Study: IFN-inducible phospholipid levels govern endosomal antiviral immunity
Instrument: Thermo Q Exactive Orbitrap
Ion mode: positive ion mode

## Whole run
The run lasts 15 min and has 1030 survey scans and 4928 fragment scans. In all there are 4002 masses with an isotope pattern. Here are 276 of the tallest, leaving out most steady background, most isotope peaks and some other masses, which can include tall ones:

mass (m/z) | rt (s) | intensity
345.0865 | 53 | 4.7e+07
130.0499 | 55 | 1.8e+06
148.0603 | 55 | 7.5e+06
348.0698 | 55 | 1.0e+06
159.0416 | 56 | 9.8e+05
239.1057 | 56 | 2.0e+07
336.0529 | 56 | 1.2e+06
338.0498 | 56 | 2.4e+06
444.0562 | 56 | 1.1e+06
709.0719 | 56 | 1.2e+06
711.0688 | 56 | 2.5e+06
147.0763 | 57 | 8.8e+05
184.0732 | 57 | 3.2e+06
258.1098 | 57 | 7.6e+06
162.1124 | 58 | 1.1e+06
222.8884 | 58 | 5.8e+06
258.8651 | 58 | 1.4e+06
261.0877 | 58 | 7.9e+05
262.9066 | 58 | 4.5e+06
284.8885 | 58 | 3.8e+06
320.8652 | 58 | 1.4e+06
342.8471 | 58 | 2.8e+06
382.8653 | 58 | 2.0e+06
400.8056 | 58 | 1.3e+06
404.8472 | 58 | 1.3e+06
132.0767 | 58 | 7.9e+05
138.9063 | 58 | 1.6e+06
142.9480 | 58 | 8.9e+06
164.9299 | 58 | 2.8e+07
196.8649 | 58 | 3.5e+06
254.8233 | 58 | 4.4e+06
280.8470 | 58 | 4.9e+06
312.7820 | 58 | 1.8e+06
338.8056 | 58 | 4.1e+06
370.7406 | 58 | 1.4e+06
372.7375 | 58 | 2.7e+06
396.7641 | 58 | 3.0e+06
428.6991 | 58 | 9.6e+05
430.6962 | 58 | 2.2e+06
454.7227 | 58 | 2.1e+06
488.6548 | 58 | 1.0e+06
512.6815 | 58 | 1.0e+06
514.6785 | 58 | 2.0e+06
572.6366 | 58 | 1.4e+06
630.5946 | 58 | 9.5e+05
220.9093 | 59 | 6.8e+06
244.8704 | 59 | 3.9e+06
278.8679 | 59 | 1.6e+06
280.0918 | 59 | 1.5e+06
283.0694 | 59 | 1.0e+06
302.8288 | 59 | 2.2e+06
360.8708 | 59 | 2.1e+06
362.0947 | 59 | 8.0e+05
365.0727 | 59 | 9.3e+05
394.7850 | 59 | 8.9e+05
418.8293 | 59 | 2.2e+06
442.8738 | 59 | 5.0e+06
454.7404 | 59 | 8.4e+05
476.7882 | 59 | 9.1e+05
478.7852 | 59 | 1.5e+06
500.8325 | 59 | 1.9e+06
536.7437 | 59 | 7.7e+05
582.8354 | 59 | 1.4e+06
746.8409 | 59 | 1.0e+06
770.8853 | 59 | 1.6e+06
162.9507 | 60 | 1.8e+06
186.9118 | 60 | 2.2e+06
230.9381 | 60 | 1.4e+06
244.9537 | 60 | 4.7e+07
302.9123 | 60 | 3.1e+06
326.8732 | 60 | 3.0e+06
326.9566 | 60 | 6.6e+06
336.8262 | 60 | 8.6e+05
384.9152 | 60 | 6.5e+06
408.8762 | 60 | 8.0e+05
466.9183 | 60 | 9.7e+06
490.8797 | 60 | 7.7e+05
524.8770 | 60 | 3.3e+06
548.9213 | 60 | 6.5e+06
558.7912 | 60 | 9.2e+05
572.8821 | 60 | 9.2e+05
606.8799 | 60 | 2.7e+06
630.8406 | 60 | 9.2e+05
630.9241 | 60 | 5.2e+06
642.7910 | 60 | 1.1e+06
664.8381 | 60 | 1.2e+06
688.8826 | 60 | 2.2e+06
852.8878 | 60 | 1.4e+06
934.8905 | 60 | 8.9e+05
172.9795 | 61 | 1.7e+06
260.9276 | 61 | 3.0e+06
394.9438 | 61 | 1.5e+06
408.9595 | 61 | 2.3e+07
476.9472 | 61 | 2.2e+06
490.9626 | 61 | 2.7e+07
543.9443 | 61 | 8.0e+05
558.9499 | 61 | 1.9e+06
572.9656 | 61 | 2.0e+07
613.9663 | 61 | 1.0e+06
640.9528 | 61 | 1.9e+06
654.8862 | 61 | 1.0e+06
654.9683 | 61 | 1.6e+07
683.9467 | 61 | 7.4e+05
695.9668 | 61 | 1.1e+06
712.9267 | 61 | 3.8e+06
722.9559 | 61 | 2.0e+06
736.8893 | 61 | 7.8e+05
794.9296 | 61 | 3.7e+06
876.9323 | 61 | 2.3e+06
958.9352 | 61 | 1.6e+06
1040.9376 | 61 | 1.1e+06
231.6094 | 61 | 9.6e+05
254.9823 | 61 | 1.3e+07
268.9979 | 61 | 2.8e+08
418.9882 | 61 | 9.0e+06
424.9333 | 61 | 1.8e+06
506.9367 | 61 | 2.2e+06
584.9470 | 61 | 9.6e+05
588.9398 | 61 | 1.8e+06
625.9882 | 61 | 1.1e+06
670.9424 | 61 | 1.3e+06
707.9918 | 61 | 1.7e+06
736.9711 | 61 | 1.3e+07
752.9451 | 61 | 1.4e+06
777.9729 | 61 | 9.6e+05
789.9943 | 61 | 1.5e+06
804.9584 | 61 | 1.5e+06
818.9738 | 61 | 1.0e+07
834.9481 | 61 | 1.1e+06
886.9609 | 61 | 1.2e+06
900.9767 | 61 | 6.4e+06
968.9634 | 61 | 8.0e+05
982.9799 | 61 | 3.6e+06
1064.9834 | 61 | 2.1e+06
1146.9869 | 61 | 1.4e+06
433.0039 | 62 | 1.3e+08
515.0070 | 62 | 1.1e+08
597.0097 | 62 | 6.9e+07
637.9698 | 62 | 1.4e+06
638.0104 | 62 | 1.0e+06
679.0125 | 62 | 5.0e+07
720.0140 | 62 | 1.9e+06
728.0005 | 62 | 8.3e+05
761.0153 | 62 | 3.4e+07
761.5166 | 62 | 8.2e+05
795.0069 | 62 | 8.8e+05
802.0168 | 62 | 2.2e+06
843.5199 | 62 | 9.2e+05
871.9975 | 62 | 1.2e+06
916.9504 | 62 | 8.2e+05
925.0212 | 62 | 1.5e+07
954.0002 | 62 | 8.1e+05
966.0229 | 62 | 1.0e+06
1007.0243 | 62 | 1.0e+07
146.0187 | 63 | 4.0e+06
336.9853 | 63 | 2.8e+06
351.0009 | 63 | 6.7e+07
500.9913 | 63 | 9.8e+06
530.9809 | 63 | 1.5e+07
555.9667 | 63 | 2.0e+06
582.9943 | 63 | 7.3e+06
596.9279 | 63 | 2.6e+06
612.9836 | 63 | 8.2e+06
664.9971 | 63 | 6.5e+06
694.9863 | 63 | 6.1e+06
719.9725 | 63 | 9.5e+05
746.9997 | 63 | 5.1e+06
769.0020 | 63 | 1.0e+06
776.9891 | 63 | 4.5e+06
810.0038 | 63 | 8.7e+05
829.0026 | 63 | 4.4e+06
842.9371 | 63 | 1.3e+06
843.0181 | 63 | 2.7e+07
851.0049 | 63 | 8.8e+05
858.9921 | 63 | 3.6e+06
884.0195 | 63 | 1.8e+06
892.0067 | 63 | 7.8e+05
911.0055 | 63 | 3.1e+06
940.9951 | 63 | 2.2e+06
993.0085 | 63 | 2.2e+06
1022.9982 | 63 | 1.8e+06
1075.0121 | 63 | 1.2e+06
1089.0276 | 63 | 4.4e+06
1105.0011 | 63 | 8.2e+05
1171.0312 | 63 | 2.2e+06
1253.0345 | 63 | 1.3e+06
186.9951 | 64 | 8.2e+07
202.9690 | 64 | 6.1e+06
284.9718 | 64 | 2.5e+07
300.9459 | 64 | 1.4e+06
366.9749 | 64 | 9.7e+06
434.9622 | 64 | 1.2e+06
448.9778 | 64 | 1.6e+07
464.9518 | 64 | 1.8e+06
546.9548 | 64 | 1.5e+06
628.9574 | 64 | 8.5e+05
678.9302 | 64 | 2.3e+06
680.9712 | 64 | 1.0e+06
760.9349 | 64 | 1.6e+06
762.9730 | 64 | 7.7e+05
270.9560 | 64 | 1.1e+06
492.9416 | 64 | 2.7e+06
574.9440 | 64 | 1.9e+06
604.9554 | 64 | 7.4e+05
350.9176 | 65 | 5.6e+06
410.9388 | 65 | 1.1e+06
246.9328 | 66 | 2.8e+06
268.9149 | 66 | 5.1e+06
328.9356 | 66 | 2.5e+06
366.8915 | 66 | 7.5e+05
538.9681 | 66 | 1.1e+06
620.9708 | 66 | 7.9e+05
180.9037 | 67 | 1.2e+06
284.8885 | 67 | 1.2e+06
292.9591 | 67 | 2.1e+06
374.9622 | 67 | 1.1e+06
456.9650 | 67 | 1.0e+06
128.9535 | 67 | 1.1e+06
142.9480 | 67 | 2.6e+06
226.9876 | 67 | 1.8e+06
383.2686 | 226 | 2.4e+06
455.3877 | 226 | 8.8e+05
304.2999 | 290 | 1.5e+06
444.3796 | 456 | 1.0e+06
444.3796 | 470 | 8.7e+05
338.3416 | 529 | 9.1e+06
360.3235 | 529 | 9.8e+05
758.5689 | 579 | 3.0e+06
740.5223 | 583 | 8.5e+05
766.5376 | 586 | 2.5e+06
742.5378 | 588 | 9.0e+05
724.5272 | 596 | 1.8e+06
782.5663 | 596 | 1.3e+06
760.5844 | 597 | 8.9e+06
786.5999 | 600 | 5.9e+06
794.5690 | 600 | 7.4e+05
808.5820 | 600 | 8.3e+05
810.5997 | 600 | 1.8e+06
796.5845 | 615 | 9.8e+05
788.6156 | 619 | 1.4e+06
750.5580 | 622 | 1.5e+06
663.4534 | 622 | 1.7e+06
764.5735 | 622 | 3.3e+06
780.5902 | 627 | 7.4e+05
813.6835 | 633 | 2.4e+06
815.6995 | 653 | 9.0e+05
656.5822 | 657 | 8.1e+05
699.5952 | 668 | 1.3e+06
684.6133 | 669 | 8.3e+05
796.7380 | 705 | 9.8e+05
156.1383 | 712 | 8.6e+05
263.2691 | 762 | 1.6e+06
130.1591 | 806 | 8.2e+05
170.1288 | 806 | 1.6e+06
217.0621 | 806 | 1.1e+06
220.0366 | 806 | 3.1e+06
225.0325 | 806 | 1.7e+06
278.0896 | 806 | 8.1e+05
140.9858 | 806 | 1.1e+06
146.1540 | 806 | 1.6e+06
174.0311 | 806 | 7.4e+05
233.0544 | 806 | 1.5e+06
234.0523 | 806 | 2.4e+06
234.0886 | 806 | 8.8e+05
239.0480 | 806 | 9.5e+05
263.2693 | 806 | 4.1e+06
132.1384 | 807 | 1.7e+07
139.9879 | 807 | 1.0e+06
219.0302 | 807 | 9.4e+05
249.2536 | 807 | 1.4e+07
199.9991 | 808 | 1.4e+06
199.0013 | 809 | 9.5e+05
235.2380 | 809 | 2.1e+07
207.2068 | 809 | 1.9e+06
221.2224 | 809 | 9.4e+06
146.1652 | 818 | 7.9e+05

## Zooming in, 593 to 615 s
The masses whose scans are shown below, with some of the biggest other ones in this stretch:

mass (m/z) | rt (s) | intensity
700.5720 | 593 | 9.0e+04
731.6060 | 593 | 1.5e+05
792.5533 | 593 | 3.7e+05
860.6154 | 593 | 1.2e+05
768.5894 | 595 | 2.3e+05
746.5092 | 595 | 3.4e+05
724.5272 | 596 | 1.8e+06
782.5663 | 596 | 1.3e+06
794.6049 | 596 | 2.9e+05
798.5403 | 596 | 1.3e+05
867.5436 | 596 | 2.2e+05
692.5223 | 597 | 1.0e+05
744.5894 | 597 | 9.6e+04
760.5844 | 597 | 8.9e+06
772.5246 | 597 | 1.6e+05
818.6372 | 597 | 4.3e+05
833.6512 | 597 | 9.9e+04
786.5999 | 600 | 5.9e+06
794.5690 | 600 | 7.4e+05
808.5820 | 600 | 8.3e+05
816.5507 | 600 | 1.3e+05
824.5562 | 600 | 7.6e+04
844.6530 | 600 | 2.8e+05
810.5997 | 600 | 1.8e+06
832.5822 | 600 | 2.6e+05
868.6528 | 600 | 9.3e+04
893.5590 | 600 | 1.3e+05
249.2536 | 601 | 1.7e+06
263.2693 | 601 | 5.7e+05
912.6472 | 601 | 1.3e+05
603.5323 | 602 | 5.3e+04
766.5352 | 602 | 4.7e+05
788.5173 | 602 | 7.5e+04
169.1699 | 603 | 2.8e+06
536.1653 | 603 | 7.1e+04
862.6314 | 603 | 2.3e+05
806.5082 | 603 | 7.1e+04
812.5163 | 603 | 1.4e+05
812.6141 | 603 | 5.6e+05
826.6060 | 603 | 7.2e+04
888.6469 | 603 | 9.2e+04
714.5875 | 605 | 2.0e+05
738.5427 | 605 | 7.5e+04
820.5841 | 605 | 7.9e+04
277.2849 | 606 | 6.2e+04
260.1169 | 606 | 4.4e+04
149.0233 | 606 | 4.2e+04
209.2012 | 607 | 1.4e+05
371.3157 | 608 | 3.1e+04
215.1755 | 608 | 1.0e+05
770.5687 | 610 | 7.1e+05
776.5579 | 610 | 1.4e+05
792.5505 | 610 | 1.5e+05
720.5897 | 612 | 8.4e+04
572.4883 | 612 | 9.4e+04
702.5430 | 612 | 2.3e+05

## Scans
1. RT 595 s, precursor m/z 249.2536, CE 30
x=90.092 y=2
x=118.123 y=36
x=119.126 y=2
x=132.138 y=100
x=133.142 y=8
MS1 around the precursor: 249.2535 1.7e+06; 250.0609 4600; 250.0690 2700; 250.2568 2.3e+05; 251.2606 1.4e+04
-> Low-mass fragments fit 132.138 C7H18NO+, 118.123 C6H16NO+. No confident formula. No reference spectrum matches.

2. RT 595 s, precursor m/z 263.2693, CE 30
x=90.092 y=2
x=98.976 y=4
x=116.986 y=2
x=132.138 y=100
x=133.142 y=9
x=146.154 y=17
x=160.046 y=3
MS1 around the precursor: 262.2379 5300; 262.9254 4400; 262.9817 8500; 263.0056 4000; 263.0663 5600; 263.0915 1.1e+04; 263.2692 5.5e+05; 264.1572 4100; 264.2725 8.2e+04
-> C14H35N2O2+; most likely C7H17NO as [2M+H]+. No structure assigned. This ion alone may not settle the call.
Peaks: 132.138: C7H18NO+; 146.154: C8H20NO+

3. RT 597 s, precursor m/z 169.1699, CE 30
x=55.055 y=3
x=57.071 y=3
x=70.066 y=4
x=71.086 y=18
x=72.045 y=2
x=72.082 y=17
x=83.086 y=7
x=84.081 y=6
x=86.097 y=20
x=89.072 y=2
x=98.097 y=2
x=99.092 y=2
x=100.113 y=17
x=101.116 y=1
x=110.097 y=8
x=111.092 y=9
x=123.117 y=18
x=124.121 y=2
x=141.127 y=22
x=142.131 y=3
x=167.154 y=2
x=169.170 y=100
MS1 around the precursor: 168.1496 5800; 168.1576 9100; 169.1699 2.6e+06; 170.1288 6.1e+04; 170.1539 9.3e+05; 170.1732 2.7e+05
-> Tentative composition C10H21N2+.
Peaks: 55.055: C4H7+; 57.071: C4H9+; 70.066: C4H8N+; 71.086: C5H11+; 72.082: C4H10N+; 83.086: C6H11+; 84.081: C5H10N+; 86.097: C5H12N+; 98.097: C6H12N+; 99.092: C5H11N2+; 100.113: C6H14N+; 110.097: C7H12N+; 111.092: C6H11N2+; 123.117: C9H15+; 169.170: C10H21N2+ (precursor)

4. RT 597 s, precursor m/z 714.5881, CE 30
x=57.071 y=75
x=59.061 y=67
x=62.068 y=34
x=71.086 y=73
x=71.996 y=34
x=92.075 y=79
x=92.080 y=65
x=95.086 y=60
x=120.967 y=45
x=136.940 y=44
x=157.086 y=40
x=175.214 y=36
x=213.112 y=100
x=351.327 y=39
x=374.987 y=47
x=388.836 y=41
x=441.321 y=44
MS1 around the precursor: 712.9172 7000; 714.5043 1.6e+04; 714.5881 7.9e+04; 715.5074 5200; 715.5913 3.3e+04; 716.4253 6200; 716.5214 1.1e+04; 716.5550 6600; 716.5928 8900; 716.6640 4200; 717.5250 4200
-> Tentative composition C41H80NO8+. Much of the strong signal is not assigned to this ion.

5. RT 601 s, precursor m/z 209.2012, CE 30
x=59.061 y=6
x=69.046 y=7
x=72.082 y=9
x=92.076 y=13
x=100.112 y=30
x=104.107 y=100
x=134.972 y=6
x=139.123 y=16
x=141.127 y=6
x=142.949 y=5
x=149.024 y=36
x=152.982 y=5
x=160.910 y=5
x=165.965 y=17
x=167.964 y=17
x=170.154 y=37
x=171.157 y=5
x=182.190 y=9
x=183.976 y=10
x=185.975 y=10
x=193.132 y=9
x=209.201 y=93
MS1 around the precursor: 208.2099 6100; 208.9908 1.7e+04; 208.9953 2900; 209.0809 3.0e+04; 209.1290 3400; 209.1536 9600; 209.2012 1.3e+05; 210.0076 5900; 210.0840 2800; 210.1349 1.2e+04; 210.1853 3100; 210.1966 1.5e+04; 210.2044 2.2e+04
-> Tentative composition C13H25N2+. This spectrum alone may not be enough to confirm it. Much of the strong signal is not assigned to this ion.

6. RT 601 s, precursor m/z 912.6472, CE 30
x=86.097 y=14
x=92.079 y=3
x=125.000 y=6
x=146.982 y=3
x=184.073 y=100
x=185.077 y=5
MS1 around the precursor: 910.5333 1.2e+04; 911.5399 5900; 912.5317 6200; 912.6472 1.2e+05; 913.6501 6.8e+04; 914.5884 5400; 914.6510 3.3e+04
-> Likely the lipid PC 46:9 (C54H90NO8P, [M+H]+).
Peaks: 86.097: C5H12N+; 125.000: C2H6O4P+; 184.073: C5H15NO4P+

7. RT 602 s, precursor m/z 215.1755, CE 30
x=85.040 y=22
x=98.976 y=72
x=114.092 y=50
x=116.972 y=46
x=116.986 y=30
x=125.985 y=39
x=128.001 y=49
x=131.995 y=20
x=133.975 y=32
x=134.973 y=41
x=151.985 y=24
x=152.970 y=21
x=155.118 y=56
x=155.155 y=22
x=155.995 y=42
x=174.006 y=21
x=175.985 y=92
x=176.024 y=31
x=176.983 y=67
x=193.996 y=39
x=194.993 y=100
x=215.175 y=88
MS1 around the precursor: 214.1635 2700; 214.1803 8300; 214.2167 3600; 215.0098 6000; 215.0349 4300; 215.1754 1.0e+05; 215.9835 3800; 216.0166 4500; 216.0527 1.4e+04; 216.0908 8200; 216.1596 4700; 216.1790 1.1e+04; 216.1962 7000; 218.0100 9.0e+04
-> Tentative composition C11H23N2O2+. This spectrum alone may not be enough to confirm it. Much of the strong signal is not assigned to this ion.

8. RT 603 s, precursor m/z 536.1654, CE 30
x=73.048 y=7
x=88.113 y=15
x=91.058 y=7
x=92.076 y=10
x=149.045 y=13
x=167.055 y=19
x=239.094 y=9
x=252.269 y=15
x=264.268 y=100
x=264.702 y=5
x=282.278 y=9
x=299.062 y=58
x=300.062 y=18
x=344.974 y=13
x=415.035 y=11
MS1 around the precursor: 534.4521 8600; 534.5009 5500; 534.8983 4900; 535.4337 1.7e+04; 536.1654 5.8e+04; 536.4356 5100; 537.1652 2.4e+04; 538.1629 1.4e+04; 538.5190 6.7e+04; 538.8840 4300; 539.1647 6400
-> Low-mass fragments fit 149.045 C5H9O5+, 88.113 C5H14N+. No confident formula. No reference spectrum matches.

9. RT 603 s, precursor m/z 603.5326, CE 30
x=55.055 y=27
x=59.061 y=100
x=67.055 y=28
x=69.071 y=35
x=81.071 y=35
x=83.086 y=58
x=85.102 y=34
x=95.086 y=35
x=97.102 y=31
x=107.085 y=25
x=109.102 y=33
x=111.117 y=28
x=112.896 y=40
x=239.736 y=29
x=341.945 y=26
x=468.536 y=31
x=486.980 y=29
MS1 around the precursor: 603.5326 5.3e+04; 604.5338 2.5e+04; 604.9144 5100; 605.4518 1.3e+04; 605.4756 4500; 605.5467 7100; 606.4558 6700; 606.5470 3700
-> Tentative composition C39H71O4+. This scan alone may not settle the call.
Peaks: 55.055: C4H7+; 67.055: C5H7+; 69.071: C5H9+; 81.071: C6H9+; 83.086: C6H11+; 85.102: C6H13+; 95.086: C7H11+; 97.102: C7H13+; 107.085: C8H11+; 109.102: C8H13+; 111.117: C8H15+

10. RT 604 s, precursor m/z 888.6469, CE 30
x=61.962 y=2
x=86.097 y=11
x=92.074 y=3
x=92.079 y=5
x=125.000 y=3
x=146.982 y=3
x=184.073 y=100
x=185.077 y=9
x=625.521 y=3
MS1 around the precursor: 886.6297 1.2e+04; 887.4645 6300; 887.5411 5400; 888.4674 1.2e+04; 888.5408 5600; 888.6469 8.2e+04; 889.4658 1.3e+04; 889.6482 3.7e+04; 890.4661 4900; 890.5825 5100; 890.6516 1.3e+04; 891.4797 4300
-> [M+H]+ of PC 44:7, C52H90NO8P.
Peaks: 86.097: C5H12N+; 184.073: C5H15NO4P+

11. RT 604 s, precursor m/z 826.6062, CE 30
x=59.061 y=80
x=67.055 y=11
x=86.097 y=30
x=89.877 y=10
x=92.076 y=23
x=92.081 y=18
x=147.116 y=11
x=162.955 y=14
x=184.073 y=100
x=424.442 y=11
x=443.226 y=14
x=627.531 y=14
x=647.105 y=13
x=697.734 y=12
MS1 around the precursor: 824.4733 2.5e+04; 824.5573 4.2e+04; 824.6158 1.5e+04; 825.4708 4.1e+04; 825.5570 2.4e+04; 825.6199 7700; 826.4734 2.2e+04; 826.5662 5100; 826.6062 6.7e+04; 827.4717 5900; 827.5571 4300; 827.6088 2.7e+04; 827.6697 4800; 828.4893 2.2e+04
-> Low-mass fragments fit 86.097 C5H12N+, 67.055 C5H7+. No confident formula. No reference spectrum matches.

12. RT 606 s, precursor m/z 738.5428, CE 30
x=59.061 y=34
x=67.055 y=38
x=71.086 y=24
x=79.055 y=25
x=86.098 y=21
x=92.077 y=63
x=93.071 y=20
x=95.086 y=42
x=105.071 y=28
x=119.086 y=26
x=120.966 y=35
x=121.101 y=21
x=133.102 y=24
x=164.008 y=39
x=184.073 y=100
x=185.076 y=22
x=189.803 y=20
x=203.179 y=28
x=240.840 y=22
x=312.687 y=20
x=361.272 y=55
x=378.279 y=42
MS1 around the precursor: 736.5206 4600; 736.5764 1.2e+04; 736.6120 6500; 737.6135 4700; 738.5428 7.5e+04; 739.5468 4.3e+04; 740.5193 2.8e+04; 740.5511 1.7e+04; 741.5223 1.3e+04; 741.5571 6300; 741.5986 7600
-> ether phosphatidylcholine; PC O-34:5; C42H76NO7P; [M+H]+. Only the total of carbons and double bonds is known.
Peaks: 67.055: C5H7+; 71.086: C5H11+; 79.055: C6H7+; 86.098: C5H12N+; 93.071: C7H9+; 95.086: C7H11+; 105.071: C8H9+; 119.086: C9H11+; 121.101: C9H13+; 133.102: C10H13+; 203.179: C15H23+; 378.279: C19H41NO4P+

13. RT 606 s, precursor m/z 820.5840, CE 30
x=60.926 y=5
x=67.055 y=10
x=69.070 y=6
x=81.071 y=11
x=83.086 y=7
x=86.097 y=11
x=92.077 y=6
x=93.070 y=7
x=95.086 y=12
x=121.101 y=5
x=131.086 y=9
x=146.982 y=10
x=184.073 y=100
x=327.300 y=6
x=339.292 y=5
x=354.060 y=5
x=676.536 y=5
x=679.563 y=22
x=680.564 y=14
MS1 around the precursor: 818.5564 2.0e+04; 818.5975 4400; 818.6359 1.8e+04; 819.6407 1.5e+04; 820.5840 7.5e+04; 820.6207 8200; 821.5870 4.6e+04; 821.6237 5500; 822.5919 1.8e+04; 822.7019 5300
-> Tentative composition C47H83NO8P+.
Peaks: 67.055: C5H7+; 69.070: C5H9+; 81.071: C6H9+; 83.086: C6H11+; 86.097: C5H12N+; 93.070: C7H9+; 95.086: C7H11+; 121.101: C9H13+; 131.086: C10H11+; 184.073: C5H15NO4P+; 339.292: C21H39O3+

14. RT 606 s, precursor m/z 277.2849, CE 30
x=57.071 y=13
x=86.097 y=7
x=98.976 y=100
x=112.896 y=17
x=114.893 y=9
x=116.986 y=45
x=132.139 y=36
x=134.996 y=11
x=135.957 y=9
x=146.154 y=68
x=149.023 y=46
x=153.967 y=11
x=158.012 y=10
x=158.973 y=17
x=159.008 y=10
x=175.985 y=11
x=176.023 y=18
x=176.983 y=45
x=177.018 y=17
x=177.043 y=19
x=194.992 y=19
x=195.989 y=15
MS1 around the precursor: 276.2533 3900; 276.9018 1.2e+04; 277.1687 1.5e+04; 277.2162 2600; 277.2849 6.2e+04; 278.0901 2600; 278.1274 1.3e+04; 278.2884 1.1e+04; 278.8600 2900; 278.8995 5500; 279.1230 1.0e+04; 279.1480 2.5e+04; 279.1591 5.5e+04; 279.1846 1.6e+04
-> Low-mass fragments fit 132.139 C7H18NO+, 57.071 C4H9+. No confident formula. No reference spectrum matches.

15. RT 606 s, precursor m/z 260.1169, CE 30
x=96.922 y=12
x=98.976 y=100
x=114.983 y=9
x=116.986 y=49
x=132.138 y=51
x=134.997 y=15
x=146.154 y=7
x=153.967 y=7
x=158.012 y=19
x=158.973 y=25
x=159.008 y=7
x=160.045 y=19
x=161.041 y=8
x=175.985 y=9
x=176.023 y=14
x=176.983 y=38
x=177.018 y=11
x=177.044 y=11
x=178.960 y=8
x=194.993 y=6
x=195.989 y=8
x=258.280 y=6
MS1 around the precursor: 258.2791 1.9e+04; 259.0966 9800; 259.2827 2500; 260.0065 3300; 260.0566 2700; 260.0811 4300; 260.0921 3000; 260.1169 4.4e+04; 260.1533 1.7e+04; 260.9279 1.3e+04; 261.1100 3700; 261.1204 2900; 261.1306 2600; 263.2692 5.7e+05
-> Low-mass fragments fit 132.138 C7H18NO+. No confident formula. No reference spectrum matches.

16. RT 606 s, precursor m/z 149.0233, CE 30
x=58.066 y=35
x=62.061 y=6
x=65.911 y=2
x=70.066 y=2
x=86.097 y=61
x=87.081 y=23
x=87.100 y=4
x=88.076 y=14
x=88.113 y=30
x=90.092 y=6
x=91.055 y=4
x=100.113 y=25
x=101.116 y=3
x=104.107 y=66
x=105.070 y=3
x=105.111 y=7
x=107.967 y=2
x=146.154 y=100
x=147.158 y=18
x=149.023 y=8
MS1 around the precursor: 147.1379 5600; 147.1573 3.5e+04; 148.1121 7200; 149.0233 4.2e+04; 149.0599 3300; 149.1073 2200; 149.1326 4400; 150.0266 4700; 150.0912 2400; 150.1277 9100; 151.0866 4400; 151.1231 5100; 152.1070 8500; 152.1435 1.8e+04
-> No confident formula. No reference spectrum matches.

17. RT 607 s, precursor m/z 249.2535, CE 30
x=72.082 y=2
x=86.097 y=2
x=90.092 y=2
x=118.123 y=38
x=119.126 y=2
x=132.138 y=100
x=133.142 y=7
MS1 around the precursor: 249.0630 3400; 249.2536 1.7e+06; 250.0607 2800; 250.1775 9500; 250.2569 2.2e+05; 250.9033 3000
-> Low-mass fragments fit 132.138 C7H18NO+, 118.123 C6H16NO+. No confident formula. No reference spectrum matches.

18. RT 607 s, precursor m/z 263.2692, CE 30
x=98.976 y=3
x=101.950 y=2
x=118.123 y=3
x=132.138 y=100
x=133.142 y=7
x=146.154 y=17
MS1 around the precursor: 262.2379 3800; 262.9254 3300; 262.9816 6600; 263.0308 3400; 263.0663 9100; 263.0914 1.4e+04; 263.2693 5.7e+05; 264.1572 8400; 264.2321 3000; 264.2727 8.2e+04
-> C14H35N2O2+; most likely C7H17NO as [2M+H]+. No structure assigned. Class: Organonitrogen compounds. This ion alone may not settle the call.
Peaks: 132.138: C7H18NO+; 146.154: C8H20NO+

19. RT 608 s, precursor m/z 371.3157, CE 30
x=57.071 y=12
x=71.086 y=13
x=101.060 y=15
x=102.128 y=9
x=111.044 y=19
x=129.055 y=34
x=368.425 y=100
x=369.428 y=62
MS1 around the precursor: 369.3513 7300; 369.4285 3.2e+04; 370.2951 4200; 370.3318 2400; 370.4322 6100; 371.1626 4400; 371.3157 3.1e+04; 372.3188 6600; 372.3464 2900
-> Ion formula C22H43O4+; adduct and structure open. Much of the strong signal is not assigned to this ion.

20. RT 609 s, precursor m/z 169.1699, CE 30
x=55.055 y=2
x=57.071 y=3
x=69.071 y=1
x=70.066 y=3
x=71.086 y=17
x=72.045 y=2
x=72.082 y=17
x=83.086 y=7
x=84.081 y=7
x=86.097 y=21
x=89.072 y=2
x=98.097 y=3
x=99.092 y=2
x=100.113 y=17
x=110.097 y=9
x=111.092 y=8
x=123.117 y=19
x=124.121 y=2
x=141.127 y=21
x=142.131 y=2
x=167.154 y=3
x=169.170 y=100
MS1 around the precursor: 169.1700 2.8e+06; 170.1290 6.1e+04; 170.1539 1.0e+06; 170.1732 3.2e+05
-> Tentative composition C10H21N2+.
Peaks: 55.055: C4H7+; 57.071: C4H9+; 69.071: C5H9+; 70.066: C4H8N+; 71.086: C5H11+; 72.082: C4H10N+; 83.086: C6H11+; 84.081: C5H10N+; 86.097: C5H12N+; 98.097: C6H12N+; 99.092: C5H11N2+; 100.113: C6H14N+; 110.097: C7H12N+; 111.092: C6H11N2+; 123.117: C9H15+; 169.170: C10H21N2+ (precursor)

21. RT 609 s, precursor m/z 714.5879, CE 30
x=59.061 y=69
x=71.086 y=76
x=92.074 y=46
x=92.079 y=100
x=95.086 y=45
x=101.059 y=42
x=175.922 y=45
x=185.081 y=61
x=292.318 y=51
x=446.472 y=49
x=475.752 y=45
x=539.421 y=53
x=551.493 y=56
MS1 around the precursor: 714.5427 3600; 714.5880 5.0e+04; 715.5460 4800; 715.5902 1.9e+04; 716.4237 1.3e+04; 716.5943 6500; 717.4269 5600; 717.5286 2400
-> Tentative composition C41H80NO8+.

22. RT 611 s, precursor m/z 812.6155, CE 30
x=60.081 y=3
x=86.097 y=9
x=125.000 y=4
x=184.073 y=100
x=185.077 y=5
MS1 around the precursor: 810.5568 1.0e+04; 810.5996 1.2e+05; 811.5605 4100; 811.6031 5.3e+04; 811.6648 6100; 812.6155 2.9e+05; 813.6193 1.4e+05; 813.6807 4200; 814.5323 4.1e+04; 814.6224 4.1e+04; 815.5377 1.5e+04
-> Fragments are those of a phosphatidylcholine. Mass fits PC 38:3, C46H86NO8P, as [M+H]+. Only the total of carbons and double bonds is known.
Peaks: 86.097: C5H12N+; 184.073: C5H15NO4P+

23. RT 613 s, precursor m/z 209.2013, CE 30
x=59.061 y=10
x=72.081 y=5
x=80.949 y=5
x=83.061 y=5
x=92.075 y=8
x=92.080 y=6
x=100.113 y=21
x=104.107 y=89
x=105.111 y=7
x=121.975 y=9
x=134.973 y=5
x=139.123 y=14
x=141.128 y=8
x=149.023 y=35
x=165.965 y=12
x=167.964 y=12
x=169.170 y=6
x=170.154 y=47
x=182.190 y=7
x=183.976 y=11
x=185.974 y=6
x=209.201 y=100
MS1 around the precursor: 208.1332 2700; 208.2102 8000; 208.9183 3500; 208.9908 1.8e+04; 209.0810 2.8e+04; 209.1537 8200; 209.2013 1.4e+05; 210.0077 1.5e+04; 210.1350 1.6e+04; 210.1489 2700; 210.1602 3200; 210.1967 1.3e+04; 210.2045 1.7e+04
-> Tentative composition C13H25N2+. This spectrum alone may not be enough to confirm it. Much of the strong signal is not assigned to this ion.

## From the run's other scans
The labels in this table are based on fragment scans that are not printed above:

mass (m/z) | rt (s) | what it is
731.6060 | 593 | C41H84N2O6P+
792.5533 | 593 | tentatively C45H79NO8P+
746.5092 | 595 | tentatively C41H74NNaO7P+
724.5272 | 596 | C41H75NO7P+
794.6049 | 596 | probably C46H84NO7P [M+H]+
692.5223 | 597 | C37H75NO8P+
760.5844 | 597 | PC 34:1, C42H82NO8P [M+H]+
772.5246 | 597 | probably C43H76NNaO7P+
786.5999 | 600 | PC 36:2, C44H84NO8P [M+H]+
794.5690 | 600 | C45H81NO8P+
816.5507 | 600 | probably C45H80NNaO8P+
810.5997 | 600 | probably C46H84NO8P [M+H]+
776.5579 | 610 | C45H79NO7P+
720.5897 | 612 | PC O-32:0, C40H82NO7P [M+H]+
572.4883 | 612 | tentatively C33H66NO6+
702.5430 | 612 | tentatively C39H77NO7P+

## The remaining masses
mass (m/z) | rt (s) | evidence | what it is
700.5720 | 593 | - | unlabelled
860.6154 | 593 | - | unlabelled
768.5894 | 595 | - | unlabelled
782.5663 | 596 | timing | probably [M+Na]+ of the molecule that gives 760.5844 (PC 34:1)
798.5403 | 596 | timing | probably [M+K]+ of the molecule that gives 760.5844 (PC 34:1)
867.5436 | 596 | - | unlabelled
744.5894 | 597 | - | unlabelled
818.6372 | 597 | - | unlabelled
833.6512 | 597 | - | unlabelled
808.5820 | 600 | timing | probably [M+Na]+ of the molecule that gives 786.5999 (PC 36:2)
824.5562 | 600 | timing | probably [M+K]+ of the molecule that gives 786.5999 (PC 36:2)
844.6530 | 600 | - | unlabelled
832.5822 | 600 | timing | probably [M+Na]+ of the molecule that gives 810.5997 (C46H84NO8P)
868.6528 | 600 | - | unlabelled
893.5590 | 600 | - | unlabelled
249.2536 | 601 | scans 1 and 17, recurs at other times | unlabelled (perhaps background, or a peak's tail)
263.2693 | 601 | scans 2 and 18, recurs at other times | probably C7H17NO [2M+H]+ (perhaps background, or a peak's tail)
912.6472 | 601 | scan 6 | likely PC 46:9, C54H90NO8P [M+H]+
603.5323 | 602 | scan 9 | tentatively C39H71O4+
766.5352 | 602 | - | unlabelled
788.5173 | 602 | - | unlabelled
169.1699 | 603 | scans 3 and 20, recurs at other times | tentatively C10H21N2+ (perhaps background, or a peak's tail)
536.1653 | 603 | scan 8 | unlabelled
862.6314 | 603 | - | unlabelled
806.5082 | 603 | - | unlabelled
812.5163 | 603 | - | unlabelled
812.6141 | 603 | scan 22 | PC 38:3, C46H86NO8P [M+H]+
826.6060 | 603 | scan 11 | unlabelled
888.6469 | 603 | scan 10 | PC 44:7, C52H90NO8P [M+H]+
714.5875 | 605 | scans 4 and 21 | tentatively C41H80NO8+ (the spectrum may be mixed)
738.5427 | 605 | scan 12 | PC O-34:5, C42H76NO7P [M+H]+
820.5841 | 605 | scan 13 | tentatively C47H83NO8P+
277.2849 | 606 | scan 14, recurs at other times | unlabelled (perhaps background, or a peak's tail)
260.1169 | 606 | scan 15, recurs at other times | unlabelled (perhaps background, or a peak's tail)
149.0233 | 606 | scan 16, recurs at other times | unlabelled (perhaps background, or a peak's tail)
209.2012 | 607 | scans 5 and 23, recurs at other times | tentatively C13H25N2+ (the spectrum may be mixed) (perhaps background, or a peak's tail)
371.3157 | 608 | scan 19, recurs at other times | probably C22H43O4+ (the spectrum may be mixed) (perhaps background, or a peak's tail)
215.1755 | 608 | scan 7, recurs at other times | tentatively C11H23N2O2+ (the spectrum may be mixed) (perhaps background, or a peak's tail)
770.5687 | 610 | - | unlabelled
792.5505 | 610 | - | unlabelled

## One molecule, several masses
- At 597 s, 3 masses probably come from one molecule, PC 34:1 (C42H82NO8P): 760.5844 [M+H]+, 782.5663 [M+Na]+ and 798.5403 [M+K]+.
- At 600 s, 3 masses probably come from one molecule, PC 36:2 (C44H84NO8P): 786.5999 [M+H]+, 808.5820 [M+Na]+ and 824.5562 [M+K]+.
- At 600 s, 2 masses probably come from one molecule, C46H84NO8P: 810.5997 [M+H]+ and 832.5822 [M+Na]+.